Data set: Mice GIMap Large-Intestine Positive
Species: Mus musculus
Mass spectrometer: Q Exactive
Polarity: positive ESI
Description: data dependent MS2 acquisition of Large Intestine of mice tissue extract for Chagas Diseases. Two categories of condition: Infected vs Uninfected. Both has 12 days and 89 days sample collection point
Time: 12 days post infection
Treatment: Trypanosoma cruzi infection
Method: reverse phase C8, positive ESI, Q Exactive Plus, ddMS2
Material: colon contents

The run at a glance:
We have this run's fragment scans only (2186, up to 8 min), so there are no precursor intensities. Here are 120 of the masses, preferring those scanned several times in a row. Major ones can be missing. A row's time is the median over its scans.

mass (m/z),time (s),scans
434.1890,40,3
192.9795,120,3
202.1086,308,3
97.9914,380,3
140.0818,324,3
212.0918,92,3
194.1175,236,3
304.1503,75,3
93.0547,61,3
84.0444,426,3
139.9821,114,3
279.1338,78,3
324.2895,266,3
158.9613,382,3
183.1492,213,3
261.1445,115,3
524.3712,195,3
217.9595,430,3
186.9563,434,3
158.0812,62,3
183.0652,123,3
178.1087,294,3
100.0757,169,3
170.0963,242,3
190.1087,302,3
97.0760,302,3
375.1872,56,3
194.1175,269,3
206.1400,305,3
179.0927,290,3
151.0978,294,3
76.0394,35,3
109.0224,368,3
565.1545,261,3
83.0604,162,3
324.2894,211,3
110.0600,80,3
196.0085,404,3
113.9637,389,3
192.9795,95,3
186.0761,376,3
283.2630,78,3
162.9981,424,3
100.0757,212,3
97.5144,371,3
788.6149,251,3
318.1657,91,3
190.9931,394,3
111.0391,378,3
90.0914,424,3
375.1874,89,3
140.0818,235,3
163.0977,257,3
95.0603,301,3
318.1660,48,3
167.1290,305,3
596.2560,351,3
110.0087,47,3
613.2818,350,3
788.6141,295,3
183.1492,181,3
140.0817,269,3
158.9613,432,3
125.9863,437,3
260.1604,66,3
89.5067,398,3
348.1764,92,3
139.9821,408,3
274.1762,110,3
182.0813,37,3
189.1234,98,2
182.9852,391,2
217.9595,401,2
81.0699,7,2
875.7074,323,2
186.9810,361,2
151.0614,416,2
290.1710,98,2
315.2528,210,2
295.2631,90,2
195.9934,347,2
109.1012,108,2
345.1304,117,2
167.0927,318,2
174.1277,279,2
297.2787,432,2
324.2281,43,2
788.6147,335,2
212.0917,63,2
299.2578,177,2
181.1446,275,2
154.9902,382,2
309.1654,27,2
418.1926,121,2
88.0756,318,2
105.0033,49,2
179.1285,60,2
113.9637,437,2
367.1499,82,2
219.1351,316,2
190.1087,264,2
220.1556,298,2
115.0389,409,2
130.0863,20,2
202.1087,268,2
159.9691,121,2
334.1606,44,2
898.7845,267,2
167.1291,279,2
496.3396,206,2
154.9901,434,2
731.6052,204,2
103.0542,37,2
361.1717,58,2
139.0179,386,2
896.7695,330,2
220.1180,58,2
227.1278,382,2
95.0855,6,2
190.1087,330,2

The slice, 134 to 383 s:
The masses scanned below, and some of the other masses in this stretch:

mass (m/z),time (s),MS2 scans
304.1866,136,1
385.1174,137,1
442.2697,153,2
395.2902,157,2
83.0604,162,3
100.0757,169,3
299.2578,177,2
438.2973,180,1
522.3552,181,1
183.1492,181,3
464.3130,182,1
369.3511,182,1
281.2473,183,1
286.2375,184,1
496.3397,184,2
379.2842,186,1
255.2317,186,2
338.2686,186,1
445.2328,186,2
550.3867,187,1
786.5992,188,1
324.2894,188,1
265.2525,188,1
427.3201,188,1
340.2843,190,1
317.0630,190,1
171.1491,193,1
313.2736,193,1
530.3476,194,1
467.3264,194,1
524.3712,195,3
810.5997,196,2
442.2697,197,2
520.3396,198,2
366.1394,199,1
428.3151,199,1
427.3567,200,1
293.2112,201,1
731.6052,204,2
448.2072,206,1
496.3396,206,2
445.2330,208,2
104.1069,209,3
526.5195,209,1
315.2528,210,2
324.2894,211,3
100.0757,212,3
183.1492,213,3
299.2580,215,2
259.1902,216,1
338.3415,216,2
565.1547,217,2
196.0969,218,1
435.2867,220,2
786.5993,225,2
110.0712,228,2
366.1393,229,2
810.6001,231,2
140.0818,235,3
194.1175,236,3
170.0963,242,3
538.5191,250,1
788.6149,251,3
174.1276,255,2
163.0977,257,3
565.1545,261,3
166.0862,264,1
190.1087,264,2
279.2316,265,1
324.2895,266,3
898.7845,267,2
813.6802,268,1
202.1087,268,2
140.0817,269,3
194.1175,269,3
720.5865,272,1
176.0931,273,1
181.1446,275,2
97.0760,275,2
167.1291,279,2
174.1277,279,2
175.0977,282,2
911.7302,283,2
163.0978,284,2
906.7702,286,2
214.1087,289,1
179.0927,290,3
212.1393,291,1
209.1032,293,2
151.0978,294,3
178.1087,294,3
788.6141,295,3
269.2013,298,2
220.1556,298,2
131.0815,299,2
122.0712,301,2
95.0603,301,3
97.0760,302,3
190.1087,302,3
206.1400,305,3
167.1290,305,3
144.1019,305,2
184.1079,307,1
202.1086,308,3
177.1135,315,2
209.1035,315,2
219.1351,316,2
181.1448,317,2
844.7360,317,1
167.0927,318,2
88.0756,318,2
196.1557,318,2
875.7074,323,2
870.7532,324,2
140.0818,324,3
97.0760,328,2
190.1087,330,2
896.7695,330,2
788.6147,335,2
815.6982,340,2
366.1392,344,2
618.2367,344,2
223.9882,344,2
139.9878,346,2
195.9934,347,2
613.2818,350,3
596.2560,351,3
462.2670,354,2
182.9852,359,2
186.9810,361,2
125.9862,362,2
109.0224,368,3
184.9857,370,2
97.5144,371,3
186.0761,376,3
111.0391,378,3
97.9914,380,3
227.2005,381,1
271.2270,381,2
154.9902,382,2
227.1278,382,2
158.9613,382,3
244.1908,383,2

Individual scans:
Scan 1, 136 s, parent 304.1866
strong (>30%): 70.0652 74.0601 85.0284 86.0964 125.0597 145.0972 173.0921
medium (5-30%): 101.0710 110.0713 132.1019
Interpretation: C13H26N3O5+; most likely C13H25N3O5 as [M+H]+. No structure assigned. This scan alone may not settle the call.
Chance of each structure for C13H25N3O5 [M+H]+: Thr-Ala-Ile, CCC(C)C(NC(=O)C(C)NC(=O)C(N)C(C)O)C(=O)O, p=21%; Ala-Thr-Ile, CCC(C)C(NC(=O)C(NC(=O)C(C)N)C(C)O)C(=O)O, p=3%; none of these, p=76%
Annotated peaks: 70.0652 C4H8N+; 74.0601 C3H8NO+; 85.0284 C4H5O2+; 86.0964 C5H12N+; 101.0710 C4H9N2O+; 110.0713 C5H8N3+ (loss of C8H18O5); 125.0597 C7H9O2+ (loss of C6H17N3O3); 132.1019 C6H14NO2+ (loss of C7H12N2O3); 145.0972 C6H13N2O2+ (loss of C7H13NO3); 173.0921 C7H13N2O3+ (loss of C6H13NO2)

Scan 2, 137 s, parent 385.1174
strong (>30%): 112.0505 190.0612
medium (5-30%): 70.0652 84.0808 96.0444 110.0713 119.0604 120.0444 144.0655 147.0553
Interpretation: Candidate ion formulas, none certain: C15H21N4O6S+ 0.70; C18H18ClN6O2+ 0.30. If right, neutral C15H20N4O6S, [M+H]+. Assuming C15H21N4O6S+: fragment formulas: 190.0612 C9H8N3O2+, 147.0553 C8H7N2O+, 144.0655 C6H10NO3+, 120.0444 C7H6NO+, 119.0604 C7H7N2+, 112.0505 C4H6N3O+, 110.0713 C5H8N3+, 96.0444 C5H6NO+, 84.0808 C5H10N+, 70.0652 C4H8N+. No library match.

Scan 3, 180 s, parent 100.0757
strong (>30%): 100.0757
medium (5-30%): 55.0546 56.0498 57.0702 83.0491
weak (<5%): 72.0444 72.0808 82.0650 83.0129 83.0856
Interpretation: Ion formula C5H10NO+; adduct and structure open.
Annotated peaks: 55.0546 C4H7+ (loss of CH3NO); 56.0498 C3H6N+ (loss of C2H4O); 57.0702 C4H9+ (loss of HNCO); 72.0444 C3H6NO+ (loss of C2H4); 72.0808 C4H10N+ (loss of CO); 82.0650 C5H8N+ (loss of H2O); 83.0491 C5H7O+ (loss of NH3); 100.0757 precursor

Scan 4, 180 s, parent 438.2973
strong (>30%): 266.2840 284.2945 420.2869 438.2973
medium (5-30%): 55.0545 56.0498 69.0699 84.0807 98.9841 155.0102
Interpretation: Level 3: C21H44NO6P | [M+H]+ | LPE O-16:1 or isomer. Double-bond position and branching are not determined. Belongs to ether lysophosphatidylethanolamine.
Annotated peaks: 84.0807 C5H10N+; 98.9841 H4O4P+; 155.0102 C3H8O5P+; 266.2840 C18H36N+ (loss of C3H9O6P); 284.2945 C18H38NO+ (loss of C3H7O5P); 420.2869 C21H43NO5P+ (loss of H2O); 438.2973 precursor

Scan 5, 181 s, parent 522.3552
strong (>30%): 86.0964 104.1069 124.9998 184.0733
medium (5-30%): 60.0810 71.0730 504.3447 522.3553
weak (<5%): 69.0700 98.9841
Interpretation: [M+H]+ of LPC 18:1, C26H52NO7P (rule-based lipid annotation).
Annotated peaks: 60.0810 C3H10N+; 86.0964 C5H12N+; 98.9841 H4O4P+; 104.1069 C5H14NO+; 124.9998 C2H6O4P+; 184.0733 C5H15NO4P+; 504.3447 C26H51NO6P+ (loss of H2O); 522.3553 precursor

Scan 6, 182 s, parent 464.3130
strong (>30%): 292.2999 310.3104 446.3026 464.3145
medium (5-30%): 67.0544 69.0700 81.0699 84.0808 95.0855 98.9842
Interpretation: C23H47NO6P+; most likely C23H46NO6P as [M+H]+. No structure assigned.
Chance of each structure for C23H46NO6P [M+H]+: CCCCCC=CCC=CCCCCCCCCNCCOP(=O)(O)OCC(O)CO (in silico), p=13%; none of these, p=87%
Annotated peaks: 67.0544 C5H7+; 69.0700 C5H9+; 81.0699 C6H9+; 84.0808 C5H10N+; 95.0855 C7H11+; 98.9842 H4O4P+; 292.2999 C20H38N+ (loss of C3H9O6P); 310.3104 C20H40NO+ (loss of C3H7O5P); 446.3026 C23H45NO5P+ (loss of H2O); 464.3145 precursor

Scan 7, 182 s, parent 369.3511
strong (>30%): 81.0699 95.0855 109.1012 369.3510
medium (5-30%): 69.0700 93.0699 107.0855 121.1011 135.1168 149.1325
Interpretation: Ion formula C27H45+; adduct and structure open. Class: Steroids and steroid derivatives.
Annotated peaks: 69.0700 C5H9+; 81.0699 C6H9+; 93.0699 C7H9+; 95.0855 C7H11+; 107.0855 C8H11+; 109.1012 C8H13+; 121.1011 C9H13+; 135.1168 C10H15+; 149.1325 C11H17+; 369.3510 precursor

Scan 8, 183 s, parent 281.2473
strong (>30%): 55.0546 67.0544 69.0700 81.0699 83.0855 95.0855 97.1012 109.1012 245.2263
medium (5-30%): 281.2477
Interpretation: Ion formula C18H33O2+; adduct and structure open.
Annotated peaks: 55.0546 C4H7+; 67.0544 C5H7+; 69.0700 C5H9+; 81.0699 C6H9+; 83.0855 C6H11+ (loss of C12H22O2); 95.0855 C7H11+ (loss of C11H22O2); 97.1012 C7H13+ (loss of C11H20O2); 109.1012 C8H13+ (loss of C10H20O2); 245.2263 C18H29+ (loss of 2 H2O); 281.2477 precursor

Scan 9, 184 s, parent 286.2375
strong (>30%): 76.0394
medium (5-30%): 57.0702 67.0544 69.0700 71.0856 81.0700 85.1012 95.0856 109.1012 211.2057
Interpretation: C16H31NO3, seen as [M+H]+. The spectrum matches Gly-C14:0, C(CCCCCCCCCC)CCC(=O)NCC(=O)O (MSI level 2). Chain isomers are possible. Class: Organic acids and derivatives / Carboxylic acids and derivatives.
Annotated peaks: 57.0702 C4H9+; 67.0544 C5H7+; 69.0700 C5H9+; 71.0856 C5H11+; 76.0394 C2H6NO2+; 81.0700 C6H9+; 85.1012 C6H13+; 95.0856 C7H11+ (loss of C9H21NO3); 109.1012 C8H13+ (loss of C8H19NO3)

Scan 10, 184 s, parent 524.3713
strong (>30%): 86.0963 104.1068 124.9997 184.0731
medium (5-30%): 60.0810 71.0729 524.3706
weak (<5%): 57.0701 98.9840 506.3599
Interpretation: Level 3: LPC 18:0 | C26H54NO7P | [M+H]+.
Annotated peaks: 60.0810 C3H10N+; 86.0963 C5H12N+; 98.9840 H4O4P+; 104.1068 C5H14NO+; 124.9997 C2H6O4P+; 184.0731 C5H15NO4P+; 506.3599 C26H53NO6P+ (loss of H2O); 524.3706 precursor

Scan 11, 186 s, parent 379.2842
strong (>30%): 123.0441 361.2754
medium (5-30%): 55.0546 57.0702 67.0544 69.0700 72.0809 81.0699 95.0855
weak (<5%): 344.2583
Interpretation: C23H39O4+; most likely C23H38O4 as [M+H]+. No structure assigned.
Chance of each structure for C23H38O4 [M+H]+: 17-(3,5-dihydroxyphenyl)heptadecanoic acid, O=C(O)CCCCCCCCCCCCCCCCc1cc(O)cc(O)c1 (in silico), p=11%; none of these, p=89%
Annotated peaks: 55.0546 C4H7+; 57.0702 C4H9+; 67.0544 C5H7+; 69.0700 C5H9+; 81.0699 C6H9+; 95.0855 C7H11+; 123.0441 C7H7O2+

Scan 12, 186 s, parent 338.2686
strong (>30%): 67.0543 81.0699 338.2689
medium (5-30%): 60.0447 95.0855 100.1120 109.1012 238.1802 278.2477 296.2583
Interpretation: Ion formula C20H36NO3+; adduct and structure open.
Annotated peaks: 60.0447 C2H6NO+; 67.0543 C5H7+; 81.0699 C6H9+; 95.0855 C7H11+; 100.1120 C6H14N+; 109.1012 C8H13+; 238.1802 C14H24NO2+ (loss of C6H12O); 278.2477 C18H32NO+ (loss of C2H4O2); 296.2583 C18H34NO2+ (loss of C2H2O); 338.2689 precursor

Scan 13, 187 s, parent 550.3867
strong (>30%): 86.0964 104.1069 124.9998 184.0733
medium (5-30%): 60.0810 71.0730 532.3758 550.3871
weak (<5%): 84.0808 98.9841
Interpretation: LPC 20:1, C28H56NO7P, [M+H]+; lysophosphatidylcholine by its class-specific fragments. Double-bond position and branching are not determined.
Annotated peaks: 60.0810 C3H10N+; 86.0964 C5H12N+; 98.9841 H4O4P+; 104.1069 C5H14NO+; 124.9998 C2H6O4P+; 184.0733 C5H15NO4P+; 532.3758 C28H55NO6P+ (loss of H2O); 550.3871 precursor

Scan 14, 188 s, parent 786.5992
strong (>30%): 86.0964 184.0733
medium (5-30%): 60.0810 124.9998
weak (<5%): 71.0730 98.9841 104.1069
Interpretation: phosphatidylcholine; PC 36:2; C44H84NO8P; [M+H]+. Sum composition; the individual chains are not resolved.
Annotated peaks: 60.0810 C3H10N+; 86.0964 C5H12N+; 98.9841 H4O4P+; 124.9998 C2H6O4P+; 184.0733 C5H15NO4P+

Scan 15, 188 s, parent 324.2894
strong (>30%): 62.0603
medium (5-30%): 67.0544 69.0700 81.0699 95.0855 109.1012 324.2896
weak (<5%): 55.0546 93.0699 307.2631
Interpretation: [M+H]+ of NAE 18:2, C20H37NO2.
Annotated peaks: 55.0546 C4H7+; 62.0603 C2H8NO+; 67.0544 C5H7+; 69.0700 C5H9+; 81.0699 C6H9+; 95.0855 C7H11+; 109.1012 C8H13+; 307.2631 C20H35O2+ (loss of NH3); 324.2896 precursor

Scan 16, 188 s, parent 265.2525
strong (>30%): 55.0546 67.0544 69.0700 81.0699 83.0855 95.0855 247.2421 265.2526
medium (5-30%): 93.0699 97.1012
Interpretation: Ion formula C18H33O+; adduct and structure open. Class: Fatty Acyls.
Annotated peaks: 55.0546 C4H7+; 67.0544 C5H7+ (loss of C13H26O); 69.0700 C5H9+ (loss of C13H24O); 81.0699 C6H9+ (loss of C12H24O); 83.0855 C6H11+ (loss of C12H22O); 93.0699 C7H9+ (loss of C11H24O); 95.0855 C7H11+ (loss of C11H22O); 97.1012 C7H13+ (loss of C11H20O); 247.2421 C18H31+ (loss of H2O); 265.2526 precursor

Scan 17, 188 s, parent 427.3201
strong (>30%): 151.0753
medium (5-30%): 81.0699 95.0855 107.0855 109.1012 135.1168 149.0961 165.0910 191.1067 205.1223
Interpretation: Ion formula C28H43O3+; adduct and structure open. Class: Prenol lipids.
Chance of each structure for C28H42O3 [M+H]+: 13'-Hydroxy-gamma-tocotrienol, CC(=CCCC(C)=CCCC(C)=CCCC1(C)CCc2cc(O)c(C)c(C)c2O1)CO, p=17%; none of these, p=83%
Annotated peaks: 81.0699 C6H9+; 95.0855 C7H11+; 107.0855 C8H11+; 109.1012 C8H13+; 135.1168 C10H15+; 149.0961 C10H13O+; 151.0753 C9H11O2+; 165.0910 C10H13O2+; 191.1067 C12H15O2+; 205.1223 C13H17O2+

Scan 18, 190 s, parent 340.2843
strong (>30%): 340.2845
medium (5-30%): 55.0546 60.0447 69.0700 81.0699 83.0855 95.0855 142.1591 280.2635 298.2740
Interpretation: C20H38NO3+; most likely C20H37NO3 as [M+H]+. No structure assigned. Class: Fatty Acyls.
Annotated peaks: 55.0546 C4H7+; 60.0447 C2H6NO+; 69.0700 C5H9+; 81.0699 C6H9+; 83.0855 C6H11+; 95.0855 C7H11+; 142.1591 C9H20N+ (loss of C11H18O3); 280.2635 C18H34NO+ (loss of C2H4O2); 298.2740 C18H36NO2+ (loss of C2H2O); 340.2845 precursor

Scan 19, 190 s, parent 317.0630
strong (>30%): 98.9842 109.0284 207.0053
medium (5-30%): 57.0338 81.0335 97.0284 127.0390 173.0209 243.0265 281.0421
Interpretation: Ion formula C9H18O10P+; adduct and structure open.
Annotated peaks: 57.0338 C3H5O+; 81.0335 C5H5O+; 97.0284 C5H5O2+; 98.9842 H4O4P+; 109.0284 C6H5O2+; 127.0390 C6H7O3+; 173.0209 C3H10O6P+ (loss of C6H8O4); 207.0053 C6H8O6P+; 243.0265 C6H12O8P+ (loss of C3H6O2); 281.0421 C9H14O8P+ (loss of 2 H2O)

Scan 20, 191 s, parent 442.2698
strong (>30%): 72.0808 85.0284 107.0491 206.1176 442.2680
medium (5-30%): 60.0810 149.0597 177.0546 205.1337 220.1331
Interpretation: Tentative composition C25H36N3O4+.
Chance of each structure for C25H35N3O4 [M+H]+: NCCCCN(CCCNC(=O)CCc1ccc(O)cc1)C(=O)CCc1ccc(O)cc1 (in silico), p=8%; O=C(CCc1ccc(O)cc1)NCCCCNCCCNC(=O)CCc1ccc(O)cc1 (in silico), p=5%; none of these, p=87%
Annotated peaks: 60.0810 C3H10N+; 72.0808 C4H10N+; 85.0284 C4H5O2+; 107.0491 C7H7O+; 149.0597 C9H9O2+; 177.0546 C10H9O3+; 205.1337 C12H17N2O+; 206.1176 C12H16NO2+; 220.1331 C13H18NO2+; 442.2680 precursor

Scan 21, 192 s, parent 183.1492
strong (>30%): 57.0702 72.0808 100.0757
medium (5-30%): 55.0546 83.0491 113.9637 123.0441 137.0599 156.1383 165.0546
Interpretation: Ion formula C10H19N2O+; adduct and structure open.
Annotated peaks: 55.0546 C4H7+ (loss of C6H12N2O); 57.0702 C4H9+ (loss of C6H10N2O); 72.0808 C4H10N+ (loss of C6H9NO); 83.0491 C5H7O+ (loss of C5H12N2); 100.0757 C5H10NO+ (loss of C5H9N); 156.1383 C9H18NO+ (loss of HCN)

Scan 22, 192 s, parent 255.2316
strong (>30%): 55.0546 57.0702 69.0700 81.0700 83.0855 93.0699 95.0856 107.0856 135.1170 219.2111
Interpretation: C16H30O2, seen as [M+H]+: FA 16:1. The chain is known only by its carbons and double bonds.
Annotated peaks: 55.0546 C4H7+; 57.0702 C4H9+ (loss of C12H22O2); 69.0700 C5H9+ (loss of C11H22O2); 81.0700 C6H9+ (loss of C10H22O2); 83.0855 C6H11+ (loss of C10H20O2); 93.0699 C7H9+; 95.0856 C7H11+ (loss of C9H20O2); 107.0856 C8H11+; 135.1170 C10H15+; 219.2111 C16H27+ (loss of 2 H2O)

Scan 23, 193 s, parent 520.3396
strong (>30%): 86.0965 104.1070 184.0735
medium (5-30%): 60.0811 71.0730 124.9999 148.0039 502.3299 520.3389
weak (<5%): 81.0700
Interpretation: Lipid: LPC 18:2 (C26H50NO7P, [M+H]+). Double-bond position and branching are not determined.
Annotated peaks: 60.0811 C3H10N+; 81.0700 C6H9+; 86.0965 C5H12N+; 104.1070 C5H14NO+; 124.9999 C2H6O4P+; 184.0735 C5H15NO4P+; 502.3299 C26H49NO6P+ (loss of H2O); 520.3389 precursor

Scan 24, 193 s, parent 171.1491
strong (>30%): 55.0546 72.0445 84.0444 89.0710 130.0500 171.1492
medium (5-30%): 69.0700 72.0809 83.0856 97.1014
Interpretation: C9H19N2O+; most likely C9H18N2O as [M+H]+. No structure assigned.
Chance of each structure for C9H18N2O [M+H]+: 3-Cyclohexyl-1,1-dimethylurea, CN(C)C(=O)NC1CCCCC1, p=14%; none of these, p=86%
Annotated peaks: 55.0546 C4H7+ (loss of C5H12N2O); 69.0700 C5H9+ (loss of C4H10N2O); 72.0445 C3H6NO+ (loss of C6H13N); 72.0809 C4H10N+ (loss of C5H9NO); 83.0856 C6H11+ (loss of C3H8N2O); 84.0444 C4H6NO+ (loss of C5H13N); 89.0710 C3H9N2O+ (loss of C6H10); 97.1014 C7H13+ (loss of C2H6N2O); 171.1492 precursor

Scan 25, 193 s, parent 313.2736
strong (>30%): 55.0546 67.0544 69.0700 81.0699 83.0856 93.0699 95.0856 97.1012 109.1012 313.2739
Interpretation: Ion formula C19H37O3+; adduct and structure open.
Annotated peaks: 55.0546 C4H7+; 67.0544 C5H7+; 69.0700 C5H9+; 81.0699 C6H9+; 83.0856 C6H11+; 93.0699 C7H9+; 95.0856 C7H11+; 97.1012 C7H13+; 109.1012 C8H13+; 313.2739 precursor

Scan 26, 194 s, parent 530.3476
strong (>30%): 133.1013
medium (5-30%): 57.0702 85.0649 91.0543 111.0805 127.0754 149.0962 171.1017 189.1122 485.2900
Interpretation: Ion formula C31H48NO6+; adduct and structure open.
Annotated peaks: 57.0702 C4H9+; 85.0649 C5H9O+; 91.0543 C7H7+; 111.0805 C7H11O+; 127.0754 C7H11O2+; 133.1013 C10H13+; 149.0962 C10H13O+; 171.1017 C9H15O3+; 189.1122 C9H17O4+; 485.2900 C29H41O6+ (loss of C2H7N)

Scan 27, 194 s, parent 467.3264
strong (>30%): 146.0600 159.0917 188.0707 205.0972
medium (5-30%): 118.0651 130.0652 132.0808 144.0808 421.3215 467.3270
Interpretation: C29H43N2O3+; most likely C29H42N2O3 as [M+H]+. No structure assigned. Class: Carboxylic acids and derivatives.
Annotated peaks: 118.0651 C8H8N+; 130.0652 C9H8N+; 132.0808 C9H10N+; 144.0808 C10H10N+; 146.0600 C9H8NO+; 159.0917 C10H11N2+; 188.0707 C11H10NO2+; 205.0972 C11H13N2O2+; 421.3215 C28H41N2O+ (loss of CH2O2); 467.3270 precursor

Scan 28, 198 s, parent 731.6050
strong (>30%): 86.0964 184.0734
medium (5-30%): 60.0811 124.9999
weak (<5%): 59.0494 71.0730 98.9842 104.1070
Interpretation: Fragments are those of a sphingomyelin. Mass fits SM 36:1;O2, C41H83N2O6P, as [M+H]+.
Annotated peaks: 60.0811 C3H10N+; 86.0964 C5H12N+; 124.9999 C2H6O4P+; 184.0734 C5H15NO4P+

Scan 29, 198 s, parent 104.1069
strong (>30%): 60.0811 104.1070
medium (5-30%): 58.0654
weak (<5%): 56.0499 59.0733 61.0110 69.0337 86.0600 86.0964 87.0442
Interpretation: Ion formula C5H14NO+; adduct and structure open. May be an in-source fragment.
Annotated peaks: 58.0654 C3H8N+ (loss of C2H6O); 60.0811 C3H10N+ (loss of C2H4O); 104.1070 precursor

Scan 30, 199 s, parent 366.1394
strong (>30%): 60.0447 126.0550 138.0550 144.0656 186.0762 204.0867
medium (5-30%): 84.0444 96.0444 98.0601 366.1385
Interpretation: Ion formula C14H24NO10+; adduct and structure open. Class: Organooxygen compounds.
Annotated peaks: 60.0447 C2H6NO+; 84.0444 C4H6NO+; 96.0444 C5H6NO+; 98.0601 C5H8NO+; 126.0550 C6H8NO2+; 138.0550 C7H8NO2+; 144.0656 C6H10NO3+; 186.0762 C8H12NO4+ (loss of C6H12O6); 204.0867 C8H14NO5+ (loss of C6H10O5); 366.1385 precursor

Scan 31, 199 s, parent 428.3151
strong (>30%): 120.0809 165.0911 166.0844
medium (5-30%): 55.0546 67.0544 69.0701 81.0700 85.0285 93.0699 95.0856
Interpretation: Lipid FA 18:2 amide of phenylalanine (C27H41NO3, [M+H]+), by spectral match. The chain is known only by its carbons and double bonds. Belongs to N-acyl amide.
Annotated peaks: 55.0546 C4H7+; 67.0544 C5H7+; 69.0701 C5H9+; 81.0700 C6H9+; 85.0285 C4H5O2+; 93.0699 C7H9+; 95.0856 C7H11+; 120.0809 C8H10N+; 165.0911 C10H13O2+

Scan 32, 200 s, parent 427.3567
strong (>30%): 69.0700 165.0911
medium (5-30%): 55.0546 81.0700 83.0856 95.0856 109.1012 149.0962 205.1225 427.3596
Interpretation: Ion formula C29H47O2+; adduct and structure open.
Annotated peaks: 55.0546 C4H7+; 69.0700 C5H9+; 81.0700 C6H9+; 83.0856 C6H11+; 95.0856 C7H11+; 109.1012 C8H13+; 149.0962 C10H13O+; 165.0911 C10H13O2+; 205.1225 C13H17O2+; 427.3596 precursor

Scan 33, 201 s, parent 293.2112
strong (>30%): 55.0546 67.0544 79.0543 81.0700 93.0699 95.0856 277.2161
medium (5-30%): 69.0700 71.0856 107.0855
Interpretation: Formula only (level 4): ion C18H29O3+; adduct uncertain.
Annotated peaks: 55.0546 C4H7+; 67.0544 C5H7+; 69.0700 C5H9+; 71.0856 C5H11+; 79.0543 C6H7+; 81.0700 C6H9+; 93.0699 C7H9+; 95.0856 C7H11+ (loss of C11H18O3); 107.0855 C8H11+ (loss of C10H18O3)

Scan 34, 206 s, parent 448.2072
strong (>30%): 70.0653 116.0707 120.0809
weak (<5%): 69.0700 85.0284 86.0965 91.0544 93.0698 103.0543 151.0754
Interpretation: C22H30N3O7+; most likely C22H29N3O7 as [M+H]+. No structure assigned. Class: Carboxylic acids and derivatives.
Annotated peaks: 70.0653 C4H8N+; 116.0707 C5H10NO2+; 120.0809 C8H10N+

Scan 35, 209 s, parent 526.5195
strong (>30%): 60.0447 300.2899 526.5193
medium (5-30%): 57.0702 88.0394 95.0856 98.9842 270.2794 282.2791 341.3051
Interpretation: Formula C33H67NO3 ([M+H]+), rings plus double bonds: 1. No structure assigned.
Annotated peaks: 57.0702 C4H9+; 60.0447 C2H6NO+; 88.0394 C3H6NO2+; 95.0856 C7H11+; 270.2794 C17H36NO+; 282.2791 C18H36NO+; 300.2899 C18H38NO2+; 341.3051 C21H41O3+ (loss of C12H27N); 526.5193 precursor

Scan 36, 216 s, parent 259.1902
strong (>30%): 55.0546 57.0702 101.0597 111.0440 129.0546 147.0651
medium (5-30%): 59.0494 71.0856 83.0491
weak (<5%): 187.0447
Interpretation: Ion formula C14H27O4+; adduct and structure open. Class: Fatty Acyls. May be an in-source fragment.
Annotated peaks: 55.0546 C4H7+; 57.0702 C4H9+; 59.0494 C3H7O+; 71.0856 C5H11+ (loss of C9H16O4); 83.0491 C5H7O+ (loss of C9H20O3); 101.0597 C5H9O2+ (loss of C9H18O2); 111.0440 C6H7O2+; 129.0546 C6H9O3+ (loss of C8H18O); 147.0651 C6H11O4+ (loss of C8H16)

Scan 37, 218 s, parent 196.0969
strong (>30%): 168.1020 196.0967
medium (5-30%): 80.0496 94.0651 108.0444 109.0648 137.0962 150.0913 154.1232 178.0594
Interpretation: C10H14NO3+; most likely C10H13NO3 as [M+H]+. No structure assigned. Class: Pyridines and derivatives.
Annotated peaks: 80.0496 C5H6N+ (loss of C5H8O3); 94.0651 C6H8N+ (loss of C4H6O3); 108.0444 C6H6NO+ (loss of C4H8O2); 109.0648 C7H9O+ (loss of C3H5NO2); 137.0962 C9H13O+ (loss of CHNO2); 150.0913 C9H12NO+ (loss of CH2O2); 168.1020 C9H14NO2+ (loss of CO); 196.0967 precursor

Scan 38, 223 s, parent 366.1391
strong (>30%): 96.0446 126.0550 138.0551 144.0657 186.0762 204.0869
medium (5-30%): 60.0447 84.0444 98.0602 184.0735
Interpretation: Ion formula C14H24NO10+; adduct and structure open. Class: Organooxygen compounds.
Annotated peaks: 60.0447 C2H6NO+; 84.0444 C4H6NO+; 96.0446 C5H6NO+; 98.0602 C5H8NO+; 126.0550 C6H8NO2+; 138.0551 C7H8NO2+; 144.0657 C6H10NO3+; 186.0762 C8H12NO4+ (loss of C6H12O6); 204.0869 C8H14NO5+ (loss of C6H10O5)

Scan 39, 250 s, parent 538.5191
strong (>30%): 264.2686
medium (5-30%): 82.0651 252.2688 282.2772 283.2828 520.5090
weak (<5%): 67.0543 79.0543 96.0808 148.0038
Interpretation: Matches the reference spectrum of Cer 18:1;O2/16:0: C34H67NO3, ion [M+H]+. Double-bond positions are not determined.
Annotated peaks: 67.0543 C5H7+; 82.0651 C5H8N+; 252.2688 C17H34N+; 264.2686 C18H34N+

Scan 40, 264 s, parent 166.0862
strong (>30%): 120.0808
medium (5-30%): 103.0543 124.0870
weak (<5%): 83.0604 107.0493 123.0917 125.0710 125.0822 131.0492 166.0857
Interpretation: Tentative: Phenylalanine (C9H11NO2, [M+H]+), NC(Cc1ccccc1)C(=O)O, or a close isomer.
Annotated peaks: 103.0543 C8H7+ (loss of CH5NO2); 107.0493 C7H7O+ (loss of C2H5NO); 120.0808 C8H10N+ (loss of CH2O2); 131.0492 C9H7O+ (loss of H2O + NH3); 166.0857 precursor

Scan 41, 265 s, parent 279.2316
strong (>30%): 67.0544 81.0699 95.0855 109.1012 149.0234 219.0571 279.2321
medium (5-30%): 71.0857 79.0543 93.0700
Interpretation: Ion formula C18H31O2+; adduct and structure open. Class: Fatty Acyls.
Annotated peaks: 67.0544 C5H7+; 71.0857 C5H11+; 79.0543 C6H7+; 81.0699 C6H9+ (loss of C12H22O2); 93.0700 C7H9+ (loss of C11H22O2); 95.0855 C7H11+ (loss of C11H20O2); 109.1012 C8H13+ (loss of C10H18O2); 279.2321 precursor

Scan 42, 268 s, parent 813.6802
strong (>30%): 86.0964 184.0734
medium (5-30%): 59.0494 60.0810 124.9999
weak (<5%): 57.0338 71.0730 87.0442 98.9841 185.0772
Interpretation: [M+H]+ of SM 42:2;O2, C47H93N2O6P.
Annotated peaks: 59.0494 C3H7O+; 60.0810 C3H10N+; 86.0964 C5H12N+; 98.9841 H4O4P+; 124.9999 C2H6O4P+; 184.0734 C5H15NO4P+

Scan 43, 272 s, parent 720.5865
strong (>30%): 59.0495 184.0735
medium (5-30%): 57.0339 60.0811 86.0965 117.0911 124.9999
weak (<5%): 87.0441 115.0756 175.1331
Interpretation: Ion formula C40H83NO7P+; adduct and structure open.
Annotated peaks: 57.0339 C3H5O+; 59.0495 C3H7O+; 60.0811 C3H10N+; 86.0965 C5H12N+; 117.0911 C6H13O2+; 124.9999 C2H6O4P+; 184.0735 C5H15NO4P+

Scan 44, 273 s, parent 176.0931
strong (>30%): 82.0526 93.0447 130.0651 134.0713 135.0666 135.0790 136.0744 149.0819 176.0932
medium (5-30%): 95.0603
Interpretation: Ion formula C8H10N5+; adduct and structure open.
Annotated peaks: 93.0447 C5H5N2+ (loss of C3H5N3); 95.0603 C5H7N2+ (loss of C3H3N3); 134.0713 C7H8N3+ (loss of CH2N2); 135.0666 C6H7N4+ (loss of C2H3N); 135.0790 C7H9N3+•; 136.0744 C6H8N4+•; 149.0819 C7H9N4+ (loss of HCN); 176.0932 precursor

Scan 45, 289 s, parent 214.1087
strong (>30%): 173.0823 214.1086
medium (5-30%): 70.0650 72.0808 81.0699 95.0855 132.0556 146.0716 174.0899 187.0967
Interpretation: Tentative composition C11H12N5+.
Annotated peaks: 70.0650 C4H8N+ (loss of C7H4N4); 81.0699 C6H9+ (loss of C5H3N5); 132.0556 C7H6N3+ (loss of C4H6N2); 146.0716 C8H8N3+ (loss of C3H4N2); 173.0823 C9H9N4+ (loss of C2H3N); 174.0899 C9H10N4+•; 214.1086 precursor

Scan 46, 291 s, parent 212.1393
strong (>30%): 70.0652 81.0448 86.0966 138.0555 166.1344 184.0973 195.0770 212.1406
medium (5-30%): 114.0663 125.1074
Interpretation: C10H18N3O2+; most likely C10H17N3O2 as [M+H]+. No structure assigned. Class: Carboxylic acids and derivatives.
Annotated peaks: 70.0652 C4H8N+ (loss of C6H10N2O2); 81.0448 C4H5N2+ (loss of C6H13NO2); 86.0966 C5H12N+ (loss of C5H6N2O2); 114.0663 C4H8N3O+ (loss of C6H10O); 125.1074 C7H13N2+ (loss of C3H5NO2); 138.0555 C7H8NO2+ (loss of C3H10N2); 166.1344 C9H16N3+ (loss of CH2O2); 212.1406 precursor

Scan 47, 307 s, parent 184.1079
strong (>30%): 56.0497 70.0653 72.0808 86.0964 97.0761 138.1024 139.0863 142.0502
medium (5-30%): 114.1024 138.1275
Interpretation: C8H14N3O2+; most likely C8H13N3O2 as [M+H]+. No structure assigned.
Chance of each structure for C8H13N3O2 [M+H]+: 2-(dimethylamino)-3-(1H-imidazol-5-yl)propanoic acid, CN(C)C(Cc1cnc[nH]1)C(=O)O, p=6%; 2-[2-(1H-imidazol-5-yl)ethylamino]propanoic acid, CC(NCCc1cnc[nH]1)C(=O)O, p=4%; none of these, p=90%
Annotated peaks: 56.0497 C3H6N+ (loss of C5H8N2O2); 70.0653 C4H8N+ (loss of C4H6N2O2); 72.0808 C4H10N+ (loss of C4H4N2O2); 86.0964 C5H12N+ (loss of C3H2N2O2); 97.0761 C5H9N2+ (loss of C3H5NO2); 114.1024 C5H12N3+ (loss of C3H2O2); 138.1024 C7H12N3+ (loss of CH2O2); 139.0863 C7H11N2O+ (loss of CH3NO)

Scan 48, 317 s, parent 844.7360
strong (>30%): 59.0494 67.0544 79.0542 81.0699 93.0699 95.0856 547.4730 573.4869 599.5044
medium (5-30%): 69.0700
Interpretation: [M+NH4]+ of TG 50:4, C53H94O6 (rule-based lipid annotation). Sum composition; the individual chains are not resolved.
Annotated peaks: 59.0494 C3H7O+; 67.0544 C5H7+; 69.0700 C5H9+; 79.0542 C6H7+; 81.0699 C6H9+; 93.0699 C7H9+; 95.0856 C7H11+; 547.4730 C35H63O4+; 573.4869 C37H65O4+; 599.5044 C39H67O4+

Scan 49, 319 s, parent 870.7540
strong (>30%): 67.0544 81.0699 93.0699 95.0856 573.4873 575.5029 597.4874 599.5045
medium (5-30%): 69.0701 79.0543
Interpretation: Level 3: TG 52:5 | C55H96O6 | [M+NH4]+.
Annotated peaks: 67.0544 C5H7+; 69.0701 C5H9+; 79.0543 C6H7+; 81.0699 C6H9+; 93.0699 C7H9+; 95.0856 C7H11+; 573.4873 C37H65O4+; 575.5029 C37H67O4+; 597.4874 C39H65O4+; 599.5045 C39H67O4+

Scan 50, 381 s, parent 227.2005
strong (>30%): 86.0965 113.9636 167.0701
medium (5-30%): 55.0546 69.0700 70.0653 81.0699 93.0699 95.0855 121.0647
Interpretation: Fragments with one fitting formula: 95.0855 C7H11+, 81.0699 C6H9+, 69.0700 C5H9+, 55.0546 C4H7+. No confident formula. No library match.

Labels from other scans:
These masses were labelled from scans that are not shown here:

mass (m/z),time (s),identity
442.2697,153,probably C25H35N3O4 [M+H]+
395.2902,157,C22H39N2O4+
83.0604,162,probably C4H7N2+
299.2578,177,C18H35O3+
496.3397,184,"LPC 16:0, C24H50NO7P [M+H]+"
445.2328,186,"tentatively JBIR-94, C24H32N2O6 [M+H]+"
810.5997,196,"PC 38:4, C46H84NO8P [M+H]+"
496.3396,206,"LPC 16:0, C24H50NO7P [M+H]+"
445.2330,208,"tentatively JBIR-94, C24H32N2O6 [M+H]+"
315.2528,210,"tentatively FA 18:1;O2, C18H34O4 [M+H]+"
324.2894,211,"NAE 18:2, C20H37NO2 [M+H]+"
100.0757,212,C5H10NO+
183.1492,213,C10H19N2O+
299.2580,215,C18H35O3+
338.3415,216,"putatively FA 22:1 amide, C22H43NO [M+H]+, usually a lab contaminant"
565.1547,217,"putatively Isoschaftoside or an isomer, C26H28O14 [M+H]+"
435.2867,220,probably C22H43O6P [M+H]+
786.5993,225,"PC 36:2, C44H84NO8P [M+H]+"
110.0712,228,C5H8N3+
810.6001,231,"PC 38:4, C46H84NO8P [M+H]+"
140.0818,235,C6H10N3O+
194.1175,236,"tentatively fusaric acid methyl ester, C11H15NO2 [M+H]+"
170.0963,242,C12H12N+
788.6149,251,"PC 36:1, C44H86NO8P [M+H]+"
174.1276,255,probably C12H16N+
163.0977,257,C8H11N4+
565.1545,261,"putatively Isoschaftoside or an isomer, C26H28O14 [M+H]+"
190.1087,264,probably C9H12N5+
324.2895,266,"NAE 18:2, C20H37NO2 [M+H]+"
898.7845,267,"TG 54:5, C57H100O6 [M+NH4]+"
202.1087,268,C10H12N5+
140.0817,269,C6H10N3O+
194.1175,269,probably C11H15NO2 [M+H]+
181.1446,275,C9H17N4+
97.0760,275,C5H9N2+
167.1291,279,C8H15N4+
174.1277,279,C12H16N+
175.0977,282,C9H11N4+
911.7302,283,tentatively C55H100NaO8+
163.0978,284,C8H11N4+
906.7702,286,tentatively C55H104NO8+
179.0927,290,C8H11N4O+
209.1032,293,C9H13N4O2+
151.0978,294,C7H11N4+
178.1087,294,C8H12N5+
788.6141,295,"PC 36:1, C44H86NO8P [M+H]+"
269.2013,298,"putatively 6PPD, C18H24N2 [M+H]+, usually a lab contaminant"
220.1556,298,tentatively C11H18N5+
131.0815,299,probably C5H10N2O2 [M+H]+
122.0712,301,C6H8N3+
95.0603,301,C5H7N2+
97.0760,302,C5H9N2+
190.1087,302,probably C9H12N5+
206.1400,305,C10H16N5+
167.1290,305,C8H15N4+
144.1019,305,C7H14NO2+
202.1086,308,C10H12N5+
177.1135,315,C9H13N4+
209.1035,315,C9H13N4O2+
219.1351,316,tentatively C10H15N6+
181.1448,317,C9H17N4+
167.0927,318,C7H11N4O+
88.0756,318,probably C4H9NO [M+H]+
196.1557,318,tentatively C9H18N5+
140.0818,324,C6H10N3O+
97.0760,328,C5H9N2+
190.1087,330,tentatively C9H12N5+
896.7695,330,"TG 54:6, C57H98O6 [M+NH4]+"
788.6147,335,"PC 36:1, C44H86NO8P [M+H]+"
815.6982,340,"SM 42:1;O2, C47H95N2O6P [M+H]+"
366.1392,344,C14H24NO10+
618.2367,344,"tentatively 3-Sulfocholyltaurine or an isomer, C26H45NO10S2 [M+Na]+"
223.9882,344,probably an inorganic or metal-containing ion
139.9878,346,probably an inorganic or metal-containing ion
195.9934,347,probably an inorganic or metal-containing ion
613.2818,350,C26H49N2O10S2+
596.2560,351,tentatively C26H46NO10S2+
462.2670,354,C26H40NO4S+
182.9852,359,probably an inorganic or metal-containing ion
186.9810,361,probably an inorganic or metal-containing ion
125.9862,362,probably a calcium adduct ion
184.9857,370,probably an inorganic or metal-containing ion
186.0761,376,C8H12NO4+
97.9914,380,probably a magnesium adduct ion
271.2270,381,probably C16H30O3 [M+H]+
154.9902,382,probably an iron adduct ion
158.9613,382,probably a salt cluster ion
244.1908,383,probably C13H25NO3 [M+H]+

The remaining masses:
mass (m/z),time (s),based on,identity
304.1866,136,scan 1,probably C13H25N3O5 [M+H]+
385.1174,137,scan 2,unknown
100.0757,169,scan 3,C5H10NO+
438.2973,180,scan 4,"tentatively LPE O-16:1 or an isomer, C21H44NO6P [M+H]+"
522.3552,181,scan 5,"LPC 18:1, C26H52NO7P [M+H]+"
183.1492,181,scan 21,C10H19N2O+
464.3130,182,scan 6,probably C23H46NO6P [M+H]+
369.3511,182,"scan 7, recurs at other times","C27H45+ (perhaps background, or a peak's tail)"
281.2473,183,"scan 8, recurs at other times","C18H33O2+ (perhaps background, or a peak's tail)"
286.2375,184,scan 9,"putatively Gly-C14:0 or an isomer, C16H31NO3 [M+H]+"
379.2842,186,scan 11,probably C23H38O4 [M+H]+
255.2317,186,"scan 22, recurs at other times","putatively FA 16:1, C16H30O2 [M+H]+ (perhaps background, or a peak's tail)"
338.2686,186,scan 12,C20H36NO3+
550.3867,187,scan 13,"LPC 20:1, C28H56NO7P [M+H]+"
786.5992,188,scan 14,"PC 36:2, C44H84NO8P [M+H]+"
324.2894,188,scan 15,"NAE 18:2, C20H37NO2 [M+H]+"
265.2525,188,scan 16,C18H33O+
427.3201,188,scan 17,C28H43O3+
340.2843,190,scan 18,probably C20H37NO3 [M+H]+
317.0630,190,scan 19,C9H18O10P+
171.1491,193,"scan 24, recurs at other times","probably C9H18N2O [M+H]+ (perhaps background, or a peak's tail)"
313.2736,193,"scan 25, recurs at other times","C19H37O3+ (perhaps background, or a peak's tail)"
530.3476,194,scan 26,C31H48NO6+
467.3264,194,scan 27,probably C29H42N2O3 [M+H]+
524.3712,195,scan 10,"LPC 18:0, C26H54NO7P [M+H]+"
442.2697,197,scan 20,tentatively C25H36N3O4+
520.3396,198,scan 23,"LPC 18:2, C26H50NO7P [M+H]+"
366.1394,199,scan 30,C14H24NO10+
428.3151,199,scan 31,"putatively FA 18:2 amide of phenylalanine, C27H41NO3 [M+H]+"
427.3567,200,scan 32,C29H47O2+
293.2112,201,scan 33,C18H29O3+
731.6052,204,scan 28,"SM 36:1;O2, C41H83N2O6P [M+H]+"
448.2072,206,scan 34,probably C22H29N3O7 [M+H]+
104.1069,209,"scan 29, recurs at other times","C5H14NO+ (perhaps background, or a peak's tail)"
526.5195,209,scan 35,probably C33H67NO3 [M+H]+
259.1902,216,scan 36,C14H27O4+
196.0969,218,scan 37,probably C10H13NO3 [M+H]+
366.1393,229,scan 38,C14H24NO10+
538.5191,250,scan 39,"putatively Cer 18:1;O2/16:0, C34H67NO3 [M+H]+"
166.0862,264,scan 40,"tentatively Phenylalanine or an isomer, C9H11NO2 [M+H]+"
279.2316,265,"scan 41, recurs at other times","C18H31O2+ (perhaps background, or a peak's tail)"
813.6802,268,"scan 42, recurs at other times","SM 42:2;O2, C47H93N2O6P [M+H]+ (perhaps background, or a peak's tail)"
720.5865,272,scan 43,C40H83NO7P+
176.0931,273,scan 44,C8H10N5+
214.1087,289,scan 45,tentatively C11H12N5+
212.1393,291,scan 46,probably C10H17N3O2 [M+H]+
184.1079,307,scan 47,probably C8H13N3O2 [M+H]+
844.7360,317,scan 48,"TG 50:4, C53H94O6 [M+NH4]+"
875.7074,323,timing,probably [M+Na]+ of the molecule that gives 870.7532 (TG 52:5)
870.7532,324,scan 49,"TG 52:5, C55H96O6 [M+NH4]+"
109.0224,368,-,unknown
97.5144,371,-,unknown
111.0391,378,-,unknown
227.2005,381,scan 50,unknown
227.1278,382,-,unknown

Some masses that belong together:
- At 324 s, 2 masses probably come from one molecule, TG 52:5 (C55H96O6): 870.7532 [M+NH4]+ and 875.7074 [M+Na]+.